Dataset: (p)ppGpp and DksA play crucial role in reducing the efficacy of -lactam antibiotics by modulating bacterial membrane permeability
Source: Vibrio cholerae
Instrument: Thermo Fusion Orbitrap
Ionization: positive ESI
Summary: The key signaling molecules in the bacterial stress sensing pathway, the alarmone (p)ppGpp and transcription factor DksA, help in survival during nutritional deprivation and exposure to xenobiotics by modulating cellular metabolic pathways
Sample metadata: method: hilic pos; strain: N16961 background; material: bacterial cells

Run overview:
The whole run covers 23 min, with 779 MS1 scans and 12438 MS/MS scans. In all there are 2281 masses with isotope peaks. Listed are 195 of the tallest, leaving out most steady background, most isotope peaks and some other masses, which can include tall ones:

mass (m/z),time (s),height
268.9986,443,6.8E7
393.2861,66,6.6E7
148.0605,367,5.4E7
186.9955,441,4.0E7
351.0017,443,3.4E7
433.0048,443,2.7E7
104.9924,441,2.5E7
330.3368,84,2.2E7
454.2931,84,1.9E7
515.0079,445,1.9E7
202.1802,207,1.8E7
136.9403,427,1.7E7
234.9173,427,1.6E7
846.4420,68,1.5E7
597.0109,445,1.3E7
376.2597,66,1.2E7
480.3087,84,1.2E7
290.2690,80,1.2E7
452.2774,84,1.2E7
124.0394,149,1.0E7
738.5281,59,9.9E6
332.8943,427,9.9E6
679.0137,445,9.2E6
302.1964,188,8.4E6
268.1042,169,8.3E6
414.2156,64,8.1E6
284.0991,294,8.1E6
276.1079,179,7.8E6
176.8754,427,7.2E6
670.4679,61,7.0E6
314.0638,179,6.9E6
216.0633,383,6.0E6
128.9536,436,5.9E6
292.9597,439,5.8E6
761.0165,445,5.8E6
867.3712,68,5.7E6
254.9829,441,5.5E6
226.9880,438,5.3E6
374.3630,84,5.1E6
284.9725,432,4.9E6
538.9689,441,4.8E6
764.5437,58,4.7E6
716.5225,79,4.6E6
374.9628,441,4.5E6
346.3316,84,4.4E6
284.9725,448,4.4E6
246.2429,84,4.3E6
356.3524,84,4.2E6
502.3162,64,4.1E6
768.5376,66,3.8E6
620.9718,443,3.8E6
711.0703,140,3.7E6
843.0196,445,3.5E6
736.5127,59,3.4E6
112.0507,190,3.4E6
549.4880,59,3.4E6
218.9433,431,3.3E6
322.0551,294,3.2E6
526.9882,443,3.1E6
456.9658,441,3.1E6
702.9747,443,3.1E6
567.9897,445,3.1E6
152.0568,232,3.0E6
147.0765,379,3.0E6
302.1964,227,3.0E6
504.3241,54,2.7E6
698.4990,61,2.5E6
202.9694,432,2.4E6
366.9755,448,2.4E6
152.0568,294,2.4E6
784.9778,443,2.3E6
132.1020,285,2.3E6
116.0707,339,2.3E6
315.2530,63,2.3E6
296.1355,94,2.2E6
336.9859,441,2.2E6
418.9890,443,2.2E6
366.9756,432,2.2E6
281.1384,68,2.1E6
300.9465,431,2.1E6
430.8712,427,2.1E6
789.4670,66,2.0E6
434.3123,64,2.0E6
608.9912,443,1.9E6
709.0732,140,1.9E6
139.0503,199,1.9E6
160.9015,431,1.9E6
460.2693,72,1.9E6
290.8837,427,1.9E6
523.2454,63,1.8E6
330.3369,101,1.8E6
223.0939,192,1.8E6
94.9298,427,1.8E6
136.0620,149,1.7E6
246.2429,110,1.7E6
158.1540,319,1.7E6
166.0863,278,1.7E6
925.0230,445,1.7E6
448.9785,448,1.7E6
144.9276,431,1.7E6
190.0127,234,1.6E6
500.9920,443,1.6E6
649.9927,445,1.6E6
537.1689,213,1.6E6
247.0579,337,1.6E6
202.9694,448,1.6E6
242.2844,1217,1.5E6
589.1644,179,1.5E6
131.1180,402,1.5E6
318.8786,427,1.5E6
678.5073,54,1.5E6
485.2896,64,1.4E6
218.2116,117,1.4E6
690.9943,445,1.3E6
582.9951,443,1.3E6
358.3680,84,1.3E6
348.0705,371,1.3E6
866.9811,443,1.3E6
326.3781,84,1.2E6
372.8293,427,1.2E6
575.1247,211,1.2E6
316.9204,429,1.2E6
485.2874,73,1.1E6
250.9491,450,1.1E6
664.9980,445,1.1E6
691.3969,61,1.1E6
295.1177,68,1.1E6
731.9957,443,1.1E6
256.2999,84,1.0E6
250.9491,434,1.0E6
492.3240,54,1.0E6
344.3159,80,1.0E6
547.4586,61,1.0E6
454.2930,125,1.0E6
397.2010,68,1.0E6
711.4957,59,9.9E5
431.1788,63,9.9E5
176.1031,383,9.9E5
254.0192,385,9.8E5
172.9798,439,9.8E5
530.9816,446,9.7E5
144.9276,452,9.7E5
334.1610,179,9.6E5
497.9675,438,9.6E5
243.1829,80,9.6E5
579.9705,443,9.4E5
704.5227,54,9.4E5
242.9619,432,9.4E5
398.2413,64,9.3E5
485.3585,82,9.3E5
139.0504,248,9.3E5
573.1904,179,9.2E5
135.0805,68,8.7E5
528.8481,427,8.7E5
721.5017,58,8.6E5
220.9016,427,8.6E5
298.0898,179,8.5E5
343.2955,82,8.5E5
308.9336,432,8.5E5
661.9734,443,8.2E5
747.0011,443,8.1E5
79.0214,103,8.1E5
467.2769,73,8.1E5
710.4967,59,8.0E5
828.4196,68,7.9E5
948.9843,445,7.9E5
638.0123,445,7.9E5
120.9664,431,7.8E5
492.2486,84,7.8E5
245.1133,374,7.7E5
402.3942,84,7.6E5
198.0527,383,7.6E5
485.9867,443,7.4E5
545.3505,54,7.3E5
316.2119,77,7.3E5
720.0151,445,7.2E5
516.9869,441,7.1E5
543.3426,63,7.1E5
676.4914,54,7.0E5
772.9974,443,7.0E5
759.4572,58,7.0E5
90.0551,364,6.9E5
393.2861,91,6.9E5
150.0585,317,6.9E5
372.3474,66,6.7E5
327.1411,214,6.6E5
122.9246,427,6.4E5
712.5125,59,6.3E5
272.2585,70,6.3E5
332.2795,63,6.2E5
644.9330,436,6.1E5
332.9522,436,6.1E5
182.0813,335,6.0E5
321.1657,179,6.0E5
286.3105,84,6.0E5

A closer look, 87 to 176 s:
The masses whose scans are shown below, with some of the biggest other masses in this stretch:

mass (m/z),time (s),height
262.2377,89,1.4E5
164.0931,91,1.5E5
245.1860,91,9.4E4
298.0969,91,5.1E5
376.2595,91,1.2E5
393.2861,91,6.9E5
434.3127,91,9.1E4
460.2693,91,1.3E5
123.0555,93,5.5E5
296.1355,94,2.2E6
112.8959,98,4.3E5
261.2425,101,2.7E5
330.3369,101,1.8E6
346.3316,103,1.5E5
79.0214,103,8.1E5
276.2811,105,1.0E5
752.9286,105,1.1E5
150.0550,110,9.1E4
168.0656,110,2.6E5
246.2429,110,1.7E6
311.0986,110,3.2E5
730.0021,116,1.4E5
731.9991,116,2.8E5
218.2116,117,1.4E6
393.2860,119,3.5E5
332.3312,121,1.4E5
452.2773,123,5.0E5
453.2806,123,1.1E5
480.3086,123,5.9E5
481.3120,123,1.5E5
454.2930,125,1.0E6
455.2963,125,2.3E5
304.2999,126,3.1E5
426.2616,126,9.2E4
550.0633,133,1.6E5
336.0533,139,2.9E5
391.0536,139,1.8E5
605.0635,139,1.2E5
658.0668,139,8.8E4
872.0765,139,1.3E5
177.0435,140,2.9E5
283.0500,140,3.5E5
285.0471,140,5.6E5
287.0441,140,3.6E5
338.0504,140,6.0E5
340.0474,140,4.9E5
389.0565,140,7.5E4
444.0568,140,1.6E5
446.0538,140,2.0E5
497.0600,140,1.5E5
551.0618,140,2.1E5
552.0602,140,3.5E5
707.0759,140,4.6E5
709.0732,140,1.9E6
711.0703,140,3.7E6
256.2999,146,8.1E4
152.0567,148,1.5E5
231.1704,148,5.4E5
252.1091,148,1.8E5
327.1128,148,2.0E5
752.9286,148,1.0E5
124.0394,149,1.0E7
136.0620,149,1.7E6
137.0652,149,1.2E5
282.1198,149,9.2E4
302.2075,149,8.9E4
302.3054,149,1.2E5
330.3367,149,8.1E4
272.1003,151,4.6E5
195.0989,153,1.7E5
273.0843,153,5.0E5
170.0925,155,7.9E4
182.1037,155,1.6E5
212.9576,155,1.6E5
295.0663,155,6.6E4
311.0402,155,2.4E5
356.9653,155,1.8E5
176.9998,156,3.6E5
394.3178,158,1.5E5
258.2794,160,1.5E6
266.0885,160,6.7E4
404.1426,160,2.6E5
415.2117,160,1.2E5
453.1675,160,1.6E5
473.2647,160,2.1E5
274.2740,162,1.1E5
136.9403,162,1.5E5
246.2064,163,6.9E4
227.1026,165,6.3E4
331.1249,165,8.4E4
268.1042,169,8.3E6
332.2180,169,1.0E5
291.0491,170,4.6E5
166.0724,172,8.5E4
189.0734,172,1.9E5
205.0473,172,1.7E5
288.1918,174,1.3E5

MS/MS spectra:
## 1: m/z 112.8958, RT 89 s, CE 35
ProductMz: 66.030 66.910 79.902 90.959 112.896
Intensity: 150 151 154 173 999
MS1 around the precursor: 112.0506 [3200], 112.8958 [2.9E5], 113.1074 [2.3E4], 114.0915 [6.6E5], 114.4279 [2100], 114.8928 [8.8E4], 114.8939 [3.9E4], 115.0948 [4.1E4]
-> Reads as inorganic or metal-containing ion.

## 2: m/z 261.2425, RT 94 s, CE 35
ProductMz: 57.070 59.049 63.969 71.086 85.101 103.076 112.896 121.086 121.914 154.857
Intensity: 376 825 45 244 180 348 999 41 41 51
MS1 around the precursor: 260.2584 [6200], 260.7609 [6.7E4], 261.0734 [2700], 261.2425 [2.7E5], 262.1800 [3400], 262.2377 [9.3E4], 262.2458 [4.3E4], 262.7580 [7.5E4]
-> C15H33O3+; most likely C15H32O3 as [M+H]+. No structure assigned.
Assigned peaks:
- 121.086 C5H13O3+
- 103.076 C5H11O2+
- 85.101 C6H13+
- 71.086 C5H11+
- 59.049 C3H7O+
- 57.070 C4H9+
Chance of each structure for C15H32O3 [M+H]+:
- 0.45 1-[2-(2-methoxyethoxy)ethoxy]decane, CCCCCCCCCCOCCOCCOC
- 0.55 other

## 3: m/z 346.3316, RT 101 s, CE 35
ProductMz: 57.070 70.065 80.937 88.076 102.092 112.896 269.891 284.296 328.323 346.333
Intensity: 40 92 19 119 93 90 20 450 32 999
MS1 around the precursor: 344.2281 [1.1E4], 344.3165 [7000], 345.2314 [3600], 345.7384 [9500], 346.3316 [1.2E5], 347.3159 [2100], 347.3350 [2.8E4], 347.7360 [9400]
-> [M+H]+ of C20H43NO3; a weak lead is 2-[2-(2-hydroxyethoxy)ethyl-tetradecylamino]ethanol, CCCCCCCCCCCCCCN(CCO)CCOCCO or something close to it.
Assigned peaks:
- 346.333 precursor
- 328.323 C20H42NO2+ (H2O lost)
- 284.296 C18H38NO+ (C2H6O2 lost)
- 102.092 C5H12NO+
- 88.076 C4H10NO+
- 70.065 C4H8N+
- 57.070 C4H9+

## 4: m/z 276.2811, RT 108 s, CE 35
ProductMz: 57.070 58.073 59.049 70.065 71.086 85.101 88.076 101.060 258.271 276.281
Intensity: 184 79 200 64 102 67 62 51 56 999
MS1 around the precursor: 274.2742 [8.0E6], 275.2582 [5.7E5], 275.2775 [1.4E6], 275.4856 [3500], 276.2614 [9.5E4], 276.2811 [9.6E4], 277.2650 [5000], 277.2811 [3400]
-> Formula: undetermined. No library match. The spectrum may be mixed.

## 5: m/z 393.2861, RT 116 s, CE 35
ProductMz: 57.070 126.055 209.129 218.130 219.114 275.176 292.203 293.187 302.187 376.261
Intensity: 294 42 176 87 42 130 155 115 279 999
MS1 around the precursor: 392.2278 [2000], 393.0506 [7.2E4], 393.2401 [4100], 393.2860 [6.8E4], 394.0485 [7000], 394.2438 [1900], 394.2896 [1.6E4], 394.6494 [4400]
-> [M+NH4]+ of C21H33N3O3; a weak lead is CC(C)(C)C(=O)Nc1cc(NC(=O)C(C)(C)C)cc(NC(=O)C(C)(C)C)c1 or something close to it. The spectrum may be mixed.
Assigned peaks:
- 376.261 C21H34N3O3+ (NH3 lost)
- 293.187 C16H25N2O3+
- 292.203 C16H26N3O2+
- 275.176 C16H23N2O2+
- 219.114 C12H15N2O2+
- 218.130 C12H16N3O+
- 209.129 C11H17N2O2+
- 126.055 C6H8NO2+
- 57.070 C4H9+
Chance of each structure for C21H33N3O3 [M+NH4]+:
- 0.35 CC(C)(C)C(=O)Nc1cc(NC(=O)C(C)(C)C)cc(NC(=O)C(C)(C)C)c1
- 0.65 other

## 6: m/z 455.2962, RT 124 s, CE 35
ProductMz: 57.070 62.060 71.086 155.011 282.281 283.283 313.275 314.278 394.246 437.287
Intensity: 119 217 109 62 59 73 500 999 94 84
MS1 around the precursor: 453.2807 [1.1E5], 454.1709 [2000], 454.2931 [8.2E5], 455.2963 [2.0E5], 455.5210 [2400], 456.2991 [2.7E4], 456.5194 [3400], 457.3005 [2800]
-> Ion formula C21H45NO7P+; adduct and structure open. What was isolated is the M+1 isotope of that ion.

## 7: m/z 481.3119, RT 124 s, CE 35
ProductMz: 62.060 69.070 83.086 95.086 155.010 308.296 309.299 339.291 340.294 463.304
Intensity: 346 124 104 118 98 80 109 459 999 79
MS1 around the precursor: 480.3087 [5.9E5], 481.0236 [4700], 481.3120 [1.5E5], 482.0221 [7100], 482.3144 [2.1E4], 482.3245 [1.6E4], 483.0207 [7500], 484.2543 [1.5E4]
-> Ion formula C23H47NO7P+; adduct and structure open. What was isolated is the M+1 isotope of that ion.

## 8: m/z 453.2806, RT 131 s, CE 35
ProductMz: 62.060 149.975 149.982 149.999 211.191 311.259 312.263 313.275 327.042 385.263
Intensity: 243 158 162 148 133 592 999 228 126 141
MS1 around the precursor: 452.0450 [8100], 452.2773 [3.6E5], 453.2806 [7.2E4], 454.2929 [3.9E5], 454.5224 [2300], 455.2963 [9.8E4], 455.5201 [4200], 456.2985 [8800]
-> Ion formula C21H43NO7P+; adduct and structure open. What was isolated is the M+1 isotope of that ion.

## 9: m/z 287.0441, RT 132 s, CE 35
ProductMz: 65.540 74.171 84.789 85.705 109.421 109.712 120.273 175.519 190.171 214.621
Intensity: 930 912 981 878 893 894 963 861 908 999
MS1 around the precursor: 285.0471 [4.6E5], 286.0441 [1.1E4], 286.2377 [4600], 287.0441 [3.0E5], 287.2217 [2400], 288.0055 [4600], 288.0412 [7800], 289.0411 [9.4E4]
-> Ion formula probably C10H13N4O2S2+. What was isolated is the M+2 isotope of that ion.

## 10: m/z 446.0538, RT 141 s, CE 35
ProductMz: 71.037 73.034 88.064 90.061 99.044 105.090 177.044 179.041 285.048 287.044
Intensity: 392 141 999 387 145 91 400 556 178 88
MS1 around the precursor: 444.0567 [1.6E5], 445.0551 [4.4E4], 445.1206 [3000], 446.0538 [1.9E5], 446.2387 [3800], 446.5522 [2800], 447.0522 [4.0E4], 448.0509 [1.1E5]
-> Formula: undetermined. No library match.

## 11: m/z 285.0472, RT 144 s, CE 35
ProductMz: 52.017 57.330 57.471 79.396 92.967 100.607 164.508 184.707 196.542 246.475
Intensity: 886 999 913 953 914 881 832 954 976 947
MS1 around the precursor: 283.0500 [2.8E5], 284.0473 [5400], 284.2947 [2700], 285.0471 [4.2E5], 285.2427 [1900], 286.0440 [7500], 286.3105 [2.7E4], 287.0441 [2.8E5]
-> Ion formula probably C10H13N4O2S2+. This scan alone may not settle the call. Much of the strong signal is not assigned to this ion.

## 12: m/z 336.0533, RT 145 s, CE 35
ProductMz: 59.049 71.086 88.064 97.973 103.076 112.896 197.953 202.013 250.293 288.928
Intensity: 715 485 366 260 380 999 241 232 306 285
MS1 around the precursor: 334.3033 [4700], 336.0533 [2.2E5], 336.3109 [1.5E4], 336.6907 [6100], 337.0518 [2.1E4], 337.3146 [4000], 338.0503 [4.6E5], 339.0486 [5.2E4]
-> Formula: undetermined. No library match.

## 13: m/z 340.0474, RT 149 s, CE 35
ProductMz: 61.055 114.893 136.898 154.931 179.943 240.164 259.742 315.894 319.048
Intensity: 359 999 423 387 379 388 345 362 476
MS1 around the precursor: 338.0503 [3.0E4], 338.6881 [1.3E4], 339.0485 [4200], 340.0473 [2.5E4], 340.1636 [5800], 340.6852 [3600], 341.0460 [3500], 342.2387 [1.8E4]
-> Reads as inorganic or metal-containing ion.

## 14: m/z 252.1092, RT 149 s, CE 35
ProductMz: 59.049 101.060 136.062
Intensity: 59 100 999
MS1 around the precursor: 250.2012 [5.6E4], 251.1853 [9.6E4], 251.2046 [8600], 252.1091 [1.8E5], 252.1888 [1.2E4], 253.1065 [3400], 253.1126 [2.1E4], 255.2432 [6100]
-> Putatively Deoxyadenosine (C10H13N5O3, [M+H]+): Nc1ncnc2c1ncn2C1CC(O)C(CO)O1 The spectrum does not separate it from 5'-deoxyadenosine (CC1OC(n2cnc3c(N)ncnc32)C(O)C1O).
Assigned peaks:
- 136.062 C5H6N5+

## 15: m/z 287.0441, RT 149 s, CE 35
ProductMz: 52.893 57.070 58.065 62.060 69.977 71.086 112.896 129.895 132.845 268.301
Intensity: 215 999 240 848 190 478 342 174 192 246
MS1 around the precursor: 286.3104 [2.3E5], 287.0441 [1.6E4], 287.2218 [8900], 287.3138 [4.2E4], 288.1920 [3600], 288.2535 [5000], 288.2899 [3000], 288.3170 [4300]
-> Formula: undetermined. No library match. The spectrum may be mixed.

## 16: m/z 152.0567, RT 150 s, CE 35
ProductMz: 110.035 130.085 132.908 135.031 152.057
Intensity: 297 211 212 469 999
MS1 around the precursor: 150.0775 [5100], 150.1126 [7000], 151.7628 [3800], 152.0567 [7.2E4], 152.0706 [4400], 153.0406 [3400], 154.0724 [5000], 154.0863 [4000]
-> Ion formula C5H6N5O+; adduct and structure open.
Assigned peaks:
- 152.057 precursor
- 135.031 C5H3N4O+ (NH3 lost)
- 110.035 C4H4N3O+ (CH2N2 lost)

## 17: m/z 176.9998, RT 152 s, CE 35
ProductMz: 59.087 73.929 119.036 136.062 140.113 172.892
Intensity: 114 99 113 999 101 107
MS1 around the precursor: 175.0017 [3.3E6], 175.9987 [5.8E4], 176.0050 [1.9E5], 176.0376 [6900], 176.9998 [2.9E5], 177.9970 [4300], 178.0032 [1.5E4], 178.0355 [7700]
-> Formula: undetermined. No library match.

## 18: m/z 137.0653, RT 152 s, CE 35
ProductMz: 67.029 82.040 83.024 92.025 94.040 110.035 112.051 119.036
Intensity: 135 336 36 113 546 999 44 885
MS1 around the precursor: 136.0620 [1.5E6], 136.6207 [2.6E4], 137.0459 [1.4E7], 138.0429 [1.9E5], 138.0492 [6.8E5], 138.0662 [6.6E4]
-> Ion formula C5H6N5+; adduct and structure open. What was isolated is the M+1 isotope of that ion. The spectrum may be mixed.

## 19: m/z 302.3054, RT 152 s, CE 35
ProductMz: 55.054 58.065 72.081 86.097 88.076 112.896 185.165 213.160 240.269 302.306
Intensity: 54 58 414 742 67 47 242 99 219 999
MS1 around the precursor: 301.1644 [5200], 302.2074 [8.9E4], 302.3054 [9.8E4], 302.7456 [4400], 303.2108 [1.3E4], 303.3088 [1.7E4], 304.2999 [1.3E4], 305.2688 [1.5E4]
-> Ion formula C18H40NO2+; adduct and structure open.
Assigned peaks:
- 302.306 precursor
- 240.269 C16H34N+ (C2H6O2 lost)
- 55.054 C4H7+

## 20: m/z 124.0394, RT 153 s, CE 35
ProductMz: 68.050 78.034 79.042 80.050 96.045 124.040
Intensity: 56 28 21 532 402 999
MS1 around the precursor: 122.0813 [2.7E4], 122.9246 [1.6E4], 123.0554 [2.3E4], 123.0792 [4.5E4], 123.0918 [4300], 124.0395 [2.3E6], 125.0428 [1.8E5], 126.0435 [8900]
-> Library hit: nicotinic acid; C6H5NO2; [M+H]+; O=C(O)c1cccnc1. Could also be Isonicotinic acid (O=C(O)c1ccncc1).
Assigned peaks:
- 124.040 precursor
- 96.045 C5H6NO+ (CO lost)
- 80.050 C5H6N+ (CO2 lost)
- 78.034 C5H4N+ (CH2O2 lost)
- 68.050 C4H6N+ (C2O2 lost)

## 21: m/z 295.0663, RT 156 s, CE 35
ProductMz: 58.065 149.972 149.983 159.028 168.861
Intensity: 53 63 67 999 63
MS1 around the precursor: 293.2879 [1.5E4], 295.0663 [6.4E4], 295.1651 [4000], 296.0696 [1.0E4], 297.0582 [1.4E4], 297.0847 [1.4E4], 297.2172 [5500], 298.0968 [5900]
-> Ion formula C10H8N8NaO2+; adduct and structure open. This ion alone may not settle the call.
Assigned peaks:
- 159.028 C5H4N4NaO+

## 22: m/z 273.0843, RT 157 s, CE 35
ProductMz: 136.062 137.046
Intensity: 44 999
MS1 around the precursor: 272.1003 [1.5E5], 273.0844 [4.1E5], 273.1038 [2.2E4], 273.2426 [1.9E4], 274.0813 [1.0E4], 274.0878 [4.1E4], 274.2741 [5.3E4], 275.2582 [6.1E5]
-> Appears at about the same time as scan 21, and the two masses fit one molecule, C10H8N8O2, as [M+Na]+ there and [M+H]+ here. That would make the ion C10H9N8O2+.
Assigned peaks:
- 137.046 C5H5N4O+
- 136.062 C5H6N5+

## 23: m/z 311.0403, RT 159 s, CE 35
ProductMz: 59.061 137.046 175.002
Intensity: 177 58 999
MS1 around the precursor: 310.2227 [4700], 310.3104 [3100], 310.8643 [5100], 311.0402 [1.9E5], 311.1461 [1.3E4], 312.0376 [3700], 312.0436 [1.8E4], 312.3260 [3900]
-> Appears at about the same time as scan 21, and together they fit one molecule, C10H8N8O2, as [M+Na]+ there and [M+K]+ here. So this ion is probably C10H8KN8O2+.
Assigned peaks:
- 175.002 C5H4KN4O+
- 137.046 C5H5N4O+

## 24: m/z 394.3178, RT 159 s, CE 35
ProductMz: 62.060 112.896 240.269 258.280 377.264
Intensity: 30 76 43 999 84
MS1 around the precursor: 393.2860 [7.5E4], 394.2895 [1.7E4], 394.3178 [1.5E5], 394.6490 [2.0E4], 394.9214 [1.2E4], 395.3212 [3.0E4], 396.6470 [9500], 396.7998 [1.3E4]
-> Tentative formulas, best first: C20H44NO6+, score 0.16. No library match.

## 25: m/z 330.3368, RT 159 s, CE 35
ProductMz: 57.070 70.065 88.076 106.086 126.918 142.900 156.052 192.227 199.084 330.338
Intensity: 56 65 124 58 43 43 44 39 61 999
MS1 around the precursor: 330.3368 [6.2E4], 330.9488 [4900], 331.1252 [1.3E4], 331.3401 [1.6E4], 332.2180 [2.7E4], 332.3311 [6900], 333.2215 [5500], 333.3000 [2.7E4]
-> Ion formula C20H44NO2+; adduct and structure open.
Assigned peaks:
- 330.338 precursor
- 106.086 C4H12NO2+
- 88.076 C4H10NO+
- 70.065 C4H8N+
- 57.070 C4H9+
Chance of each structure:
- 0.26 2-[hexadecyl(2-hydroxyethyl)amino]ethanol, CCCCCCCCCCCCCCCCN(CCO)CCO as [M+H]+
- 0.09 eicosanoate, CCCCCCCCCCCCCCCCCCCC(=O)O as [M+NH4]+
- 0.65 other

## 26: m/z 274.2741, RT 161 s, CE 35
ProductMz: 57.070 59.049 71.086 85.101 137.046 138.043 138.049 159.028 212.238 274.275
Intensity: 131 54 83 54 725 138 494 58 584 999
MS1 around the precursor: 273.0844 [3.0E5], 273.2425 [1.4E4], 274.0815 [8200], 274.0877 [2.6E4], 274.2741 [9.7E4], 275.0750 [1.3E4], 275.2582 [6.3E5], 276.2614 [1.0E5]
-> Ion formula probably C16H36NO2+.

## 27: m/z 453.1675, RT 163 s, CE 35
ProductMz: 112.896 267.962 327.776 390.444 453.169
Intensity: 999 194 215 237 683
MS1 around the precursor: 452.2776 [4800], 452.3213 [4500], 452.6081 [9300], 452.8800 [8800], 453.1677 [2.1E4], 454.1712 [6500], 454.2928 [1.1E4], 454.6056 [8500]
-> Ion formula probably C24H30KO6+. This ion alone may not settle the call. Much of the strong signal is not assigned to this ion.

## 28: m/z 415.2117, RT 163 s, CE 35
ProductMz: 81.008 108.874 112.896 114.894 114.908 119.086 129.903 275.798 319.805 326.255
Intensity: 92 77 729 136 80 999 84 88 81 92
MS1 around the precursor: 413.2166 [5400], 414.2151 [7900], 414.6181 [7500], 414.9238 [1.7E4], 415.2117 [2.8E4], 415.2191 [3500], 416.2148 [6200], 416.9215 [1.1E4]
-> Ion formula probably C24H31O6+. This scan alone may not settle the call. The spectrum may be mixed.
Assigned peaks:
- 119.086 C9H11+
Chance of each structure:
- 0.17 CCc1ccc(C2OC3COC(c4ccc(CC)cc4)OC3C(C(O)CO)O2)cc1 as [M+H]+
- 0.15 Schizandrin, COc1cc2c(c(OC)c1OC)-c1c(cc(OC)c(OC)c1OC)CC(C)(O)C(C)C2 as [M+H-H2O]+
- 0.11 Dimethyldibenzylidene sorbitol, Cc1ccc(C2OC3COC(c4ccc(C)c(C)c4)OC3C(C(O)CO)O2)cc1C as [M+H]+
- 0.57 other

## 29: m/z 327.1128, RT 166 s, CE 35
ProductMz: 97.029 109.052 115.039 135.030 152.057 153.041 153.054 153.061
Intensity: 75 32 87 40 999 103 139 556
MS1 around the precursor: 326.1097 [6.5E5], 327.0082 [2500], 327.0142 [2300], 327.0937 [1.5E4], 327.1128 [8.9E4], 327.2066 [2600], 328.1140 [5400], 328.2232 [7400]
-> Ion formula probably C12H16N5O6+. What was isolated is the M+1 isotope of that ion.

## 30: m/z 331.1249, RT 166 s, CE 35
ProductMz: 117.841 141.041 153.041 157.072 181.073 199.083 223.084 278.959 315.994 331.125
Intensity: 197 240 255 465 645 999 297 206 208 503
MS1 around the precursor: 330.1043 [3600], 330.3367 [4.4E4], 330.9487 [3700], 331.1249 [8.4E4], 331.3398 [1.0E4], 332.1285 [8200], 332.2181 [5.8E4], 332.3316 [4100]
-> C12H19N4O7+; most likely C12H18N4O7 as [M+H]+. No structure assigned.
Assigned peaks:
- 331.125 precursor
- 223.084 C9H11N4O3+
- 199.083 C7H11N4O3+
- 181.073 C7H9N4O2+
- 157.072 C5H9N4O2+
- 153.041 C5H5N4O2+

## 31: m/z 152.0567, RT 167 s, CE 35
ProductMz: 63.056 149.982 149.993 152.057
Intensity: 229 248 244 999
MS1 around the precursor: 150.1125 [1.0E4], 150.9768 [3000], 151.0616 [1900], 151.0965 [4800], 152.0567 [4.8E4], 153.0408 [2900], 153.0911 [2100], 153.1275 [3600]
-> Ion formula probably C5H6N5O+.

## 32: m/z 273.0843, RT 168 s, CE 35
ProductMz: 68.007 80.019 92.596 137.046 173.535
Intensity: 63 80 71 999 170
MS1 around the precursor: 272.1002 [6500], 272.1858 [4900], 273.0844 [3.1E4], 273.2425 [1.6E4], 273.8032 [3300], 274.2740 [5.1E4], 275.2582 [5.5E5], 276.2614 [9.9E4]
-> Comes out with scan 21, and the two masses fit one molecule, C10H8N8O2, as [M+Na]+ there and [M+H]+ here. So this ion is probably C10H9N8O2+.
Assigned peaks:
- 137.046 C5H5N4O+

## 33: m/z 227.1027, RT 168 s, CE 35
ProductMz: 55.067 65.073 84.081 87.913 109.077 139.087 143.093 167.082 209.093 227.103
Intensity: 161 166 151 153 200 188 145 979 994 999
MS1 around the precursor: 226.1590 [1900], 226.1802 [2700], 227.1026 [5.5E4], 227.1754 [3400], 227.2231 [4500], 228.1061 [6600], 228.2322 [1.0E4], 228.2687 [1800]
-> C10H15N2O4+; most likely C10H14N2O4 as [M+H]+. No structure assigned.
Assigned peaks:
- 227.103 precursor
- 209.093 C10H13N2O3+ (H2O lost)
- 167.082 C8H11N2O2+ (C2H4O2 lost)
- 139.087 C7H11N2O+ (C3H4O3 lost)
- 109.077 C6H9N2+
- 84.081 C5H10N+

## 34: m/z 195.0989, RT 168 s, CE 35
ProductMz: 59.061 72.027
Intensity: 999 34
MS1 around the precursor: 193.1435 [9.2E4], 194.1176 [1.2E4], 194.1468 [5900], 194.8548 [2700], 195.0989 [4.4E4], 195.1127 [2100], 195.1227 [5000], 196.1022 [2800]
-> Formula: undetermined. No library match.

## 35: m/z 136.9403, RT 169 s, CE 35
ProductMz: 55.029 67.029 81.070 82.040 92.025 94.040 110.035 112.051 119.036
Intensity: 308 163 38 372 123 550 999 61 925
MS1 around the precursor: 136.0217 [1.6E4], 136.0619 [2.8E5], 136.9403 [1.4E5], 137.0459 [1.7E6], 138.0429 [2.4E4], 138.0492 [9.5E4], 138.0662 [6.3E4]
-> Formula: undetermined. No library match. The spectrum may be mixed.

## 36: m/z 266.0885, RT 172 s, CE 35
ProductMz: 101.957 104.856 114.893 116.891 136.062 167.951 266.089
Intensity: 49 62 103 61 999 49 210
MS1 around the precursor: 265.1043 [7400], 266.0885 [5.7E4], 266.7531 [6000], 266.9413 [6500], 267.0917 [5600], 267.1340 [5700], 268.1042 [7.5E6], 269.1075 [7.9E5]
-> Ion formula C10H12N5O4+; adduct and structure open.
Assigned peaks:
- 266.089 precursor
- 136.062 C5H6N5+
Chance of each structure for C10H11N5O4 [M+H]+:
- 0.20 5'-dehydroadenosine, Nc1ncnc2c1ncn2C1OC(C=O)C(O)C1O
- 0.05 Adenosine dialdehyde, Nc1ncnc2c1ncn2C(C=O)OC(C=O)CO
- 0.75 other

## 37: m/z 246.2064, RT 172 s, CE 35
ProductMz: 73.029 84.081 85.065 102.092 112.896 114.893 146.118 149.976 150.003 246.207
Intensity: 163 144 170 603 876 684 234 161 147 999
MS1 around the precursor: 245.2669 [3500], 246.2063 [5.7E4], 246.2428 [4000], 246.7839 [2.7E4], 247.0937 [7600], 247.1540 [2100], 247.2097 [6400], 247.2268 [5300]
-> Ion formula C13H28NO3+; adduct and structure open. This scan alone may not settle the call. Much of the strong signal is not assigned to this ion.

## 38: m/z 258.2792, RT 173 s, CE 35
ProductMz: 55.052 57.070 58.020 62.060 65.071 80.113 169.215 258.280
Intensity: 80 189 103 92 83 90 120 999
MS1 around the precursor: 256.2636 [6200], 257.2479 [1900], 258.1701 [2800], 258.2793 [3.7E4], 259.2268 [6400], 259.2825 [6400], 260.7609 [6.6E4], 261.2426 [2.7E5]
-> Ion formula probably C16H36NO+.

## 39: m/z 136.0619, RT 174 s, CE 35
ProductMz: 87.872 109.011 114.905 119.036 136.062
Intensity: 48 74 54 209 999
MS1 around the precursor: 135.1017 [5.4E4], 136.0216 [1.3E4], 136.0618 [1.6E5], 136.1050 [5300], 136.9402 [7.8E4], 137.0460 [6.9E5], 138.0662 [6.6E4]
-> Ion formula C5H6N5+; adduct and structure open.
Assigned peaks:
- 136.062 precursor
- 119.036 C5H3N4+ (NH3 lost)

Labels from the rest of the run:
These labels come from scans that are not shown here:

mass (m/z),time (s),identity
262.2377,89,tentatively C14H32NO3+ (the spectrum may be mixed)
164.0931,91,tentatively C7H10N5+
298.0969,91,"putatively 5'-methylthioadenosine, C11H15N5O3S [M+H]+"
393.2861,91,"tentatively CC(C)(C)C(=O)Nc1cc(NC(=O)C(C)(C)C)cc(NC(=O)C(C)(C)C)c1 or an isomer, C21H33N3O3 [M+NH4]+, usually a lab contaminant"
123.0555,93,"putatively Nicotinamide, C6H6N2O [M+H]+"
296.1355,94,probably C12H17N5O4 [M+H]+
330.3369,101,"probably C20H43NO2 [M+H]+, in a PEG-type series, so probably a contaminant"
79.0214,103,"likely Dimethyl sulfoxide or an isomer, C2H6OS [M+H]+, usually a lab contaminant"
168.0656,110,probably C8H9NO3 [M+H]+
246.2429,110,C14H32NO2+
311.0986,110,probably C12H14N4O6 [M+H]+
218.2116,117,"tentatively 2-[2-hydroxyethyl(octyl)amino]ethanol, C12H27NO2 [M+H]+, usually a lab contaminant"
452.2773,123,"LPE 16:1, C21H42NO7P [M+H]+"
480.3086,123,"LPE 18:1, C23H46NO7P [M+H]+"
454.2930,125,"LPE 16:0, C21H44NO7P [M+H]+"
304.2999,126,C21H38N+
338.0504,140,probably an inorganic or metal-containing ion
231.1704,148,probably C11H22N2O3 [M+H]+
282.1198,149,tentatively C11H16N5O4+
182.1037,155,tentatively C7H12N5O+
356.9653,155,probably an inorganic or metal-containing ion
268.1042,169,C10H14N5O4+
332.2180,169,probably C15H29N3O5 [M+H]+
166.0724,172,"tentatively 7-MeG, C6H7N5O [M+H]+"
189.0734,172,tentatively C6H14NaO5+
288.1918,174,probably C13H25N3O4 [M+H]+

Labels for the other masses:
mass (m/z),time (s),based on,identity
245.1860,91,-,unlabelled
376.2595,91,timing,"probably [M+H]+ of the molecule that gives 393.2861 (C21H33N3O3), usually a lab contaminant"
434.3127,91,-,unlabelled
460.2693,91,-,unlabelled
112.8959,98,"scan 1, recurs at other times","probably an inorganic or metal-containing ion (perhaps background, or a peak's tail)"
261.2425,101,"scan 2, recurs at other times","probably C15H32O3 [M+H]+ (perhaps background, or a peak's tail)"
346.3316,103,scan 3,"tentatively 2-[2-(2-hydroxyethoxy)ethyl-tetradecylamino]ethanol or an isomer, C20H43NO3 [M+H]+, usually a lab contaminant"
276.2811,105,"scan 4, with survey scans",probably an isotope peak of 274.2742
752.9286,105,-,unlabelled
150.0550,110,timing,probably [M+H-H2O]+ of the molecule that gives 168.0656 (C8H9NO3)
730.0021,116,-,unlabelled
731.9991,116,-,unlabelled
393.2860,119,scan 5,"tentatively CC(C)(C)C(=O)Nc1cc(NC(=O)C(C)(C)C)cc(NC(=O)C(C)(C)C)c1 or an isomer, C21H33N3O3 [M+NH4]+ (the spectrum may be mixed), usually a lab contaminant"
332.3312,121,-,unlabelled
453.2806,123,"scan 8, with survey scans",probably an isotope peak of 452.2773
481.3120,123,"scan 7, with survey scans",probably an isotope peak of 480.3086
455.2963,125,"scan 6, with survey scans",probably an isotope peak of 454.2930
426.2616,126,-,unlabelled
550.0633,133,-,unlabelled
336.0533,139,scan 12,unlabelled
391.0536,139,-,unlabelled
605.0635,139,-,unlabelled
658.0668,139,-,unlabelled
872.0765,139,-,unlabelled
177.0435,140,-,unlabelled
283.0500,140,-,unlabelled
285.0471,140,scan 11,tentatively C10H13N4O2S2+ (the spectrum may be mixed)
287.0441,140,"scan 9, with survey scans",probably an isotope peak of 285.0471
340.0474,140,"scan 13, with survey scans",probably an isotope peak of 338.0504
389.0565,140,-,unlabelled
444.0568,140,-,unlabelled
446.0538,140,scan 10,unlabelled
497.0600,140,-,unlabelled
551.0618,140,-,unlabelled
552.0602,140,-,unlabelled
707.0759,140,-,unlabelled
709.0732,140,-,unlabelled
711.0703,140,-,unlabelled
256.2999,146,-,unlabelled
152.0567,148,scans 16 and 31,C5H6N5O+
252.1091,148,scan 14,"putatively Deoxyadenosine or an isomer, C10H13N5O3 [M+H]+"
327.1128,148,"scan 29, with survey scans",probably an isotope peak of 326.1096
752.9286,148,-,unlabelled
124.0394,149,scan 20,"putatively nicotinic acid or an isomer, C6H5NO2 [M+H]+"
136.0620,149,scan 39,C5H6N5+
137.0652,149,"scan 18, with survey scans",probably an isotope peak of 136.0620
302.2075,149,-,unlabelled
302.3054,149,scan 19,C18H40NO2+
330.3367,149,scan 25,C20H44NO2+
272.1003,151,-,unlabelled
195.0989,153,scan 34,unlabelled
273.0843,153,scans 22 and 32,"C10H9N8O2+, which with 295.0663 and 311.0402 fits [M+H]+ of C10H8N8O2"
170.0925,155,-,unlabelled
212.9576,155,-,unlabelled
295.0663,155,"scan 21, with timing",probably [M+Na]+ of the molecule that gives 273.0843 (C10H8N8O2)
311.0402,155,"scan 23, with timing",probably [M+K]+ of the molecule that gives 273.0843 (C10H8N8O2)
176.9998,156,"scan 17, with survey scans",probably an isotope peak of 175.0018
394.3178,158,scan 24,unlabelled
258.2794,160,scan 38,tentatively C16H36NO+
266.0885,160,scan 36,C10H12N5O4+
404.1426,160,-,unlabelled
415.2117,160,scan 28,tentatively C24H31O6+ (the spectrum may be mixed)
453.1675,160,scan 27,tentatively C24H30KO6+ (the spectrum may be mixed)
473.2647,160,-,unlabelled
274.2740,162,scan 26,tentatively C16H36NO2+
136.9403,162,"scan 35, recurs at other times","unlabelled (perhaps background, or a peak's tail)"
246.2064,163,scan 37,probably C13H28NO3+ (the spectrum may be mixed)
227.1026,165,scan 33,probably C10H14N2O4 [M+H]+
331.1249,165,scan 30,probably C12H18N4O7 [M+H]+
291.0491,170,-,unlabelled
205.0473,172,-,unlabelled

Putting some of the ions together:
- At 91 s, 2 masses probably come from one molecule, tentatively CC(C)(C)C(=O)Nc1cc(NC(=O)C(C)(C)C)cc(NC(=O)C(C)(C)C)c1 or an isomer (C21H33N3O3), usually a lab contaminant: 393.2861 [M+NH4]+ and 376.2595 [M+H]+.
- At 110 s, 2 masses probably come from one molecule, C8H9NO3: 168.0656 [M+H]+ and 150.0550 [M+H-H2O]+.
- At 153 s, 3 masses probably come from one molecule, C10H8N8O2: 273.0843 [M+H]+, 295.0663 [M+Na]+ and 311.0402 [M+K]+.